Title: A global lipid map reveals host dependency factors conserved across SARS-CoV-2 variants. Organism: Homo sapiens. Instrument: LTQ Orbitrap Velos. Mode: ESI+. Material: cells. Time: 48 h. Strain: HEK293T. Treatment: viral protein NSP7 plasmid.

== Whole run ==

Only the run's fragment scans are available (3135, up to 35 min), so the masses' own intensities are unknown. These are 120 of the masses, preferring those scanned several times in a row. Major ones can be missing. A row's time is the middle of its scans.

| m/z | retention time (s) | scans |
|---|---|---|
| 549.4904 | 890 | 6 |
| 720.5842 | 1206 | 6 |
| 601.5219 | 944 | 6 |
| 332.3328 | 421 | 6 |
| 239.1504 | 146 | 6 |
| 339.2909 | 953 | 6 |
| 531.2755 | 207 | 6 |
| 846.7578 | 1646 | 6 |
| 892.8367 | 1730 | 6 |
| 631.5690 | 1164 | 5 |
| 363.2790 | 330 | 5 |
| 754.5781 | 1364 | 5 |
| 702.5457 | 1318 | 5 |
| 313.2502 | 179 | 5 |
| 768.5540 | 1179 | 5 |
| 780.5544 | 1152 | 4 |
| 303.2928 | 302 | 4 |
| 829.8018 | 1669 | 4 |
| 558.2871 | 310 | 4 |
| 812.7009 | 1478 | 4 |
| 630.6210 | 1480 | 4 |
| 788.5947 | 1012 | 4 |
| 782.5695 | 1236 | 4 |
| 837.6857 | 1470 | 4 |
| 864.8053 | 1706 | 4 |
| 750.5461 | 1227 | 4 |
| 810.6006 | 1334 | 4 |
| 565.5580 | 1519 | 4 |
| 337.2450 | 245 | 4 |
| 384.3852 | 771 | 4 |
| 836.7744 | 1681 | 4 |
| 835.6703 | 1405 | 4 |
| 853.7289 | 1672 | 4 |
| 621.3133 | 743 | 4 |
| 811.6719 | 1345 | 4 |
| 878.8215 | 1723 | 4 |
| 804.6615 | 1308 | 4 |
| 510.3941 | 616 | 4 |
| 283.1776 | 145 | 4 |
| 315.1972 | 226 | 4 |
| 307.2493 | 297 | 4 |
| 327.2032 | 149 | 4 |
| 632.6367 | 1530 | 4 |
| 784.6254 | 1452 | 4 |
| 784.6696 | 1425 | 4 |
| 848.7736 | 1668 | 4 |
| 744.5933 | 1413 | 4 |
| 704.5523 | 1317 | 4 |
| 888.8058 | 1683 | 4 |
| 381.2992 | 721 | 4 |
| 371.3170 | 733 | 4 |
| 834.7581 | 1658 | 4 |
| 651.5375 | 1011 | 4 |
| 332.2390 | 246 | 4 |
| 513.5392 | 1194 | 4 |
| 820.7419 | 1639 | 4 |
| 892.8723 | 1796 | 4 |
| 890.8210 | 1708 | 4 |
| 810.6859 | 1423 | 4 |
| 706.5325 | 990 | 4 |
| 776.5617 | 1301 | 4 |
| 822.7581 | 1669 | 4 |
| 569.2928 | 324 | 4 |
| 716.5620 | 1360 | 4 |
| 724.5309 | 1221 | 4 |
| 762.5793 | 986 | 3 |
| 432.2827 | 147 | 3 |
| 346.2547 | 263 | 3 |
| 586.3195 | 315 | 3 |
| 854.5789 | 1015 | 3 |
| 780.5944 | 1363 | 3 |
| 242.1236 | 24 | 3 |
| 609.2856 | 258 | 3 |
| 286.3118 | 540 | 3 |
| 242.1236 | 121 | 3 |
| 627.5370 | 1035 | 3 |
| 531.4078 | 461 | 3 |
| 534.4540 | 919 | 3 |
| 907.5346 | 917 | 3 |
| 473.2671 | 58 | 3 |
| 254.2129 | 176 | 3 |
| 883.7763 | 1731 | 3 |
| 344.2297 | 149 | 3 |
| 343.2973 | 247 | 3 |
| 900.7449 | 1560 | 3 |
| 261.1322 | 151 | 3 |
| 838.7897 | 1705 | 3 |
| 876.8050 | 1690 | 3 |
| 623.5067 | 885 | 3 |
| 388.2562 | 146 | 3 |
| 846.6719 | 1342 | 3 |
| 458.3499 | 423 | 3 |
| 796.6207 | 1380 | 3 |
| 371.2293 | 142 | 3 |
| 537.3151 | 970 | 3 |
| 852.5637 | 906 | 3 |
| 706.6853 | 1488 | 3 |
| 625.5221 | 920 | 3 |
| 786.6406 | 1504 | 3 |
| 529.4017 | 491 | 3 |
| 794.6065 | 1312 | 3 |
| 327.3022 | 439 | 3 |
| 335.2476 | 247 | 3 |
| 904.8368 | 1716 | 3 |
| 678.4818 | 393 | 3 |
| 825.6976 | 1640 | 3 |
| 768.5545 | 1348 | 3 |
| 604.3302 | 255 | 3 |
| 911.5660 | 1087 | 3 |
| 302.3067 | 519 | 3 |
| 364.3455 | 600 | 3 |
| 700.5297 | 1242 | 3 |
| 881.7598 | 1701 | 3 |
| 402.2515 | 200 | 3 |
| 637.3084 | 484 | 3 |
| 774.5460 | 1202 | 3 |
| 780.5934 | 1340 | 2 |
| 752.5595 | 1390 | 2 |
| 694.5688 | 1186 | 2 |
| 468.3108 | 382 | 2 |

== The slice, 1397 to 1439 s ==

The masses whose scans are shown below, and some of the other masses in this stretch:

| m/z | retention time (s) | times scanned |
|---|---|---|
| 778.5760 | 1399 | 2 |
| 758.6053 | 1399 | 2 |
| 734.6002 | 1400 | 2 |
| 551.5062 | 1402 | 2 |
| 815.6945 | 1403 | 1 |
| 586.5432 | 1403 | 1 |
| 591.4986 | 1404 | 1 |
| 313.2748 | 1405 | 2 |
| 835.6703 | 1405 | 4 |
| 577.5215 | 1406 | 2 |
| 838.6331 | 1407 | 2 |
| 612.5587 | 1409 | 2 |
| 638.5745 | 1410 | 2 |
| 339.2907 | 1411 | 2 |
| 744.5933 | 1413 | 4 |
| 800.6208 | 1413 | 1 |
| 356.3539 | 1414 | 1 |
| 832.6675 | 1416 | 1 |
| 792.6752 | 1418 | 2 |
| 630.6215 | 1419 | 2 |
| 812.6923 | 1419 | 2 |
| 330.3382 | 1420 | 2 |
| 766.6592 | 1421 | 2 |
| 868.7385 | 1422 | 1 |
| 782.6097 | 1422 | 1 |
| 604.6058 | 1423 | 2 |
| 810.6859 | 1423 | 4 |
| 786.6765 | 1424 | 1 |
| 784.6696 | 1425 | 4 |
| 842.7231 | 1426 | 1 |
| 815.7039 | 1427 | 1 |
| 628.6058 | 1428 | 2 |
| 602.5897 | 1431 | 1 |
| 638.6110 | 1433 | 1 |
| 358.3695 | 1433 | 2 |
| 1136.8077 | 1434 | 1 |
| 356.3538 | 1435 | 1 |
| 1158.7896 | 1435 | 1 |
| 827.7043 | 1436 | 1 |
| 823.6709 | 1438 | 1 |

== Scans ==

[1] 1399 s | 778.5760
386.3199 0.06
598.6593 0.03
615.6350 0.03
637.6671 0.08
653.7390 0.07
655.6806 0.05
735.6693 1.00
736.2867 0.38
Ion formula probably C43H82NNaO7P+. A better scan would help confirm this. Much of the strong signal is not assigned to this ion.

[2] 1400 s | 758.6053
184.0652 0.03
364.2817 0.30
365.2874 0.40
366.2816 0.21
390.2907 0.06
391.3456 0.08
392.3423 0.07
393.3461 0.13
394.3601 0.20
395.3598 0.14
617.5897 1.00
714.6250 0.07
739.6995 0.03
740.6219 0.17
Probably PE O-38:2, C43H84NO7P, as [M+H]+. A better scan would help confirm this. (p = 0.75).
Peak assignments: 366.2816 C25H36NO+ | 394.3601 C29H46+• | 617.5897 C41H77O3+ loss of C2H8NO4P

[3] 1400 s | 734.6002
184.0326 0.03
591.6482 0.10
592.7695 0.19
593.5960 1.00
Ion formula probably C41H83NO7P+. The selected precursor is its M+2 isotope peak.

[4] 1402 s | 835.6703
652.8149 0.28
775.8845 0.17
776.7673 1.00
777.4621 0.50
Composition C47H93N2NaO6P+; not identified further. A better scan would help confirm this. Much of the strong signal is not assigned to this ion.

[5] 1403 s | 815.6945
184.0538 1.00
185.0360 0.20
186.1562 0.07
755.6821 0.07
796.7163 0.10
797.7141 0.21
Tentatively the lipid SM 42:2;O2 (C47H93N2O6P, [M+H]+). The selected precursor is its M+2 isotope peak. (p = 0.56)

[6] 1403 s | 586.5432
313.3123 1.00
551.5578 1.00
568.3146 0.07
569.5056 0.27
Composition C35H72NO5+; not identified further. A better scan would help confirm this.

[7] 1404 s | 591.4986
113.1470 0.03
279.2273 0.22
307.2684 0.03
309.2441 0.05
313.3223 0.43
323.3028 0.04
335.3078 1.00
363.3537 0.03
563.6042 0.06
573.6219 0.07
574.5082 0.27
Composition C35H68NaO5+; not identified further. This ion alone may not settle the call.

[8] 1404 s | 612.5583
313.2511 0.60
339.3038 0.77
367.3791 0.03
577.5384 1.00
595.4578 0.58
Ion formula probably C37H74NO5+.

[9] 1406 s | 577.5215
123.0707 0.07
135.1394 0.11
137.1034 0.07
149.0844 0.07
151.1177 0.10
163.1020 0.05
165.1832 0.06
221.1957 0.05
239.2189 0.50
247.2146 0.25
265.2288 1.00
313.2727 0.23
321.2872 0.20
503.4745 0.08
Composition C37H69O4+; not identified further. A better scan would help confirm this. Much of the strong signal is not assigned to this ion.

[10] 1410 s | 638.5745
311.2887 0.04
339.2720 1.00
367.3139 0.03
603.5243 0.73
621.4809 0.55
Ion formula probably C39H76NO5+. Much of the strong signal is not assigned to this ion.

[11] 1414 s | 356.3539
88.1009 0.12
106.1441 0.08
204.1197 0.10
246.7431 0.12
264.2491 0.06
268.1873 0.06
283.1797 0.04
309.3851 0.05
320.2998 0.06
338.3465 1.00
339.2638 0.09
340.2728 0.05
Ion formula probably C22H46NO2+.

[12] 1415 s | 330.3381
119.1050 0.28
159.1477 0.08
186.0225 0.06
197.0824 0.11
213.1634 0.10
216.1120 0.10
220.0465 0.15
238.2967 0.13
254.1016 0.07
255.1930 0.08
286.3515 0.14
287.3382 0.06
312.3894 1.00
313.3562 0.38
Ion formula probably C20H44NO2+. Much of the strong signal is not assigned to this ion.

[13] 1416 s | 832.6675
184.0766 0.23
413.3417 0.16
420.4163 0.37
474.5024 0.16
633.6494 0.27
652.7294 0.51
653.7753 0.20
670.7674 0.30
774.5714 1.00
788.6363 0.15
Ion formula probably C48H91NNaO8+. This ion alone may not settle the call.

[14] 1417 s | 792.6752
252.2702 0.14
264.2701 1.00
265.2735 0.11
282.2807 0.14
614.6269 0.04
Probably HexCer 42:2;O2, C48H91NO8, as [M+H-H2O]+. (p = 0.81).
Peak assignments: 252.2702 C17H34N+ | 264.2701 C18H34N+ | 282.2807 C18H36NO+

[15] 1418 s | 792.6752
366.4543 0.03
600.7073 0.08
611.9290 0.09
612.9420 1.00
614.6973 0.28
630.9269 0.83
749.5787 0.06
Composition C48H90NO7+; not identified further. A better scan would help confirm this. Much of the strong signal is not assigned to this ion.

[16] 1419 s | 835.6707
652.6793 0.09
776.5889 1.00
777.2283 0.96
Composition C47H93N2NaO6P+; not identified further. A better scan would help confirm this.

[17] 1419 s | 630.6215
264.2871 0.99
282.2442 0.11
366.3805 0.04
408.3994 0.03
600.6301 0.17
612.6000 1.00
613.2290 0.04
Composition C42H80NO2+; not identified further. A better scan would help confirm this. Much of the strong signal is not assigned to this ion.

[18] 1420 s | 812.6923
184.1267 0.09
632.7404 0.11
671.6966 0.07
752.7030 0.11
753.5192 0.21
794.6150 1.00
Ion formula probably C48H92NO8+. The selected precursor is its M+2 isotope peak.

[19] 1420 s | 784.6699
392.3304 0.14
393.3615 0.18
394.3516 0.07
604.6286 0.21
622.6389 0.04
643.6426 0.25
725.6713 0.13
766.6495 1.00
Ion formula probably C46H90NO8+.

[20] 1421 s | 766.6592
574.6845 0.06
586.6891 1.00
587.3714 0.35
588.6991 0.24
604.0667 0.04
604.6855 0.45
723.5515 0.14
Composition C46H88NO7+; not identified further. A better scan would help confirm this. Much of the strong signal is not assigned to this ion.

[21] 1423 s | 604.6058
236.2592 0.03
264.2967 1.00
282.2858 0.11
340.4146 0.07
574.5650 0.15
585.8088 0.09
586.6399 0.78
Ion formula probably C40H78NO2+. A better scan would help confirm this. Much of the strong signal is not assigned to this ion.

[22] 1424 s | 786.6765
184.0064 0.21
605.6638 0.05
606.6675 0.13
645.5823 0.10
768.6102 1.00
Ion formula probably C46H90NO8+. The selected precursor is its M+2 isotope peak.

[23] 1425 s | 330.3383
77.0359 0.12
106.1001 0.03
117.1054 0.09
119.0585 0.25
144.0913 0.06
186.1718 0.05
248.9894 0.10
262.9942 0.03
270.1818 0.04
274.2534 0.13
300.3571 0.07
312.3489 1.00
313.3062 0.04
Ion formula probably C20H44NO2+. Much of the strong signal is not assigned to this ion.

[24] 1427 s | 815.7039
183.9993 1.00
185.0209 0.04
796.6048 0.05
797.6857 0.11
Ion formula probably C47H96N2O6P+.

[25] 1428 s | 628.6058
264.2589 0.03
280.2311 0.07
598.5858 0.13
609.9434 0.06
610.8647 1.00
Composition C42H78NO2+; not identified further. A better scan would help confirm this. Much of the strong signal is not assigned to this ion.

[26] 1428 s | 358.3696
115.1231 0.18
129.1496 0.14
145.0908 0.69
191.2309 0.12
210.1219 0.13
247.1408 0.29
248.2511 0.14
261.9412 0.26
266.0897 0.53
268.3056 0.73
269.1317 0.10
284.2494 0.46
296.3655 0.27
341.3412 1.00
Ion formula probably C22H48NO2+.

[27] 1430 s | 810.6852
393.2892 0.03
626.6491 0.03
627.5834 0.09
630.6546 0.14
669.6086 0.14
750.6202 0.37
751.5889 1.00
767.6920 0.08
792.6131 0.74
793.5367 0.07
Ion formula probably C48H92NO8+. A better scan would help confirm this.

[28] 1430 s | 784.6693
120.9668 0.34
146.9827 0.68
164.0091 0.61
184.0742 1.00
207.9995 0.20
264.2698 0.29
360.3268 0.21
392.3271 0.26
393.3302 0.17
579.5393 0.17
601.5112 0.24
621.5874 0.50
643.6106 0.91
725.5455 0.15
No confident match or formula.

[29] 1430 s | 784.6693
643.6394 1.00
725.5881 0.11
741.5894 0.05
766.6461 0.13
Ion formula probably C46H90NO8+.

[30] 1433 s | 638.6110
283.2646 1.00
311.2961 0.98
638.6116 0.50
Ion formula probably C40H80NO4+. (p = 0.84).
Peak assignments: 283.2646 C18H35O2+ | 311.2961 C20H39O2+ | 638.6116 C40H80NO4+ (precursor)

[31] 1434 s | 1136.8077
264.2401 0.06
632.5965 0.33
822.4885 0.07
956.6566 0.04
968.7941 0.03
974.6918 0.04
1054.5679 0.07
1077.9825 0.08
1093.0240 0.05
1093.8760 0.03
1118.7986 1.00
Ion formula probably C60H114NO18+. (p = 0.65). Likely class: Sphingolipids.
Peak assignments: 822.4885 C40H72NO16+ | 956.6566 C48H94NO17+ loss of C12H20O | 1118.7986 C60H112NO17+ loss of H2O

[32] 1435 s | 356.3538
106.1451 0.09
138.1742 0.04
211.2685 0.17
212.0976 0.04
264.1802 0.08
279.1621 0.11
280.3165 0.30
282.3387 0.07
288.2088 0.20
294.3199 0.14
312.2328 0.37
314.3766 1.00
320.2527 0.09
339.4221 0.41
Composition C22H46NO2+; not identified further. Much of the strong signal is not assigned to this ion.

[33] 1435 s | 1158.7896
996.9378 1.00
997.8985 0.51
Ion formula probably C60H113NNaO18+. This ion alone may not settle the call.

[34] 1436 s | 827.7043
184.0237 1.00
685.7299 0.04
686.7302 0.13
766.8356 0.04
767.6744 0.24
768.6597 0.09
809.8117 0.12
Ion formula probably C48H96N2O6P+. A better scan would help confirm this.

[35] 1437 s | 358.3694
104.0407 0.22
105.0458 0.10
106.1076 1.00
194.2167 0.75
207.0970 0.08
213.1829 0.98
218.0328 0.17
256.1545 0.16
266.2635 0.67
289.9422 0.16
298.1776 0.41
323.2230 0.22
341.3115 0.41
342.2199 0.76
Ion formula probably C22H48NO2+. Much of the strong signal is not assigned to this ion.

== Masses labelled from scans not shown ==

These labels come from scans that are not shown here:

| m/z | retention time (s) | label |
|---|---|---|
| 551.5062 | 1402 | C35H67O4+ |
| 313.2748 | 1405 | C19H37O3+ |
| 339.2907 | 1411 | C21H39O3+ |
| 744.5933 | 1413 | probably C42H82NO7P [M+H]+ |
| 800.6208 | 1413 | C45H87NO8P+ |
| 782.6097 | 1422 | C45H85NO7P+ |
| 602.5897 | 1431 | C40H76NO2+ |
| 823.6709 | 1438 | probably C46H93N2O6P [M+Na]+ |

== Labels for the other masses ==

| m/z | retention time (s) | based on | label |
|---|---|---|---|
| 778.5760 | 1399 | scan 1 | tentatively C43H82NNaO7P+ (the spectrum may be mixed) |
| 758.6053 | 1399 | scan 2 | likely PE O-38:2, C43H84NO7P [M+H]+ |
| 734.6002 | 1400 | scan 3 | perhaps an isotope peak of C41H83NO7P+ |
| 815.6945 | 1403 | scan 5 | perhaps an isotope peak of C47H94N2O6P+ |
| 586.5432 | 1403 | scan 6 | probably C35H72NO5+ |
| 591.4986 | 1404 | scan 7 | probably C35H68NaO5+ |
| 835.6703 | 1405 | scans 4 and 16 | probably C47H93N2NaO6P+ (the spectrum may be mixed) |
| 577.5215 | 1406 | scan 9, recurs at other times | probably C37H69O4+ (the spectrum may be mixed) (perhaps background, or a peak's tail) |
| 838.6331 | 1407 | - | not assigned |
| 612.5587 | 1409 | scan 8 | tentatively C37H74NO5+ |
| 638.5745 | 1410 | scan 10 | tentatively C39H76NO5+ (the spectrum may be mixed) |
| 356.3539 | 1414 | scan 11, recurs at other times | tentatively C22H46NO2+ (perhaps background, or a peak's tail) |
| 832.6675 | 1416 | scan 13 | tentatively C48H91NNaO8+ |
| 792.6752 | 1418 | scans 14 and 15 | likely HexCer 42:2;O2, C48H91NO8 [M+H-H2O]+ |
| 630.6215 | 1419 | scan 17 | probably C42H80NO2+ (the spectrum may be mixed) |
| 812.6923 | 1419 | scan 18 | perhaps an isotope peak of C48H92NO8+ |
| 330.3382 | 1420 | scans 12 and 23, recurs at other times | tentatively C20H44NO2+ (the spectrum may be mixed) (perhaps background, or a peak's tail) |
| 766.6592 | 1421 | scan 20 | probably C46H88NO7+ (the spectrum may be mixed) |
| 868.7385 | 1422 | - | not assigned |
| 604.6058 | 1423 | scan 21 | tentatively C40H78NO2+ (the spectrum may be mixed) |
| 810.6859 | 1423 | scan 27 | tentatively C48H92NO8+ |
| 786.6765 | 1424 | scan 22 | perhaps an isotope peak of C46H90NO8+ |
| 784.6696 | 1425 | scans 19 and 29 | tentatively C46H90NO8+ |
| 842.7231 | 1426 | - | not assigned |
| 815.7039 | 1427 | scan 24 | tentatively C47H96N2O6P+ |
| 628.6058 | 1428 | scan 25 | probably C42H78NO2+ (the spectrum may be mixed) |
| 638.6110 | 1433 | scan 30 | tentatively C40H80NO4+ |
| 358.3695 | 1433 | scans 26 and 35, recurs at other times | tentatively C22H48NO2+ (perhaps background, or a peak's tail) |
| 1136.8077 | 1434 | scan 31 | tentatively C60H114NO18+ |
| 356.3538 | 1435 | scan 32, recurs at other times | probably C22H46NO2+ (the spectrum may be mixed) (perhaps background, or a peak's tail) |
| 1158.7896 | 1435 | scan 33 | tentatively C60H113NNaO18+ |
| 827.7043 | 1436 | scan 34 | tentatively C48H96N2O6P+ |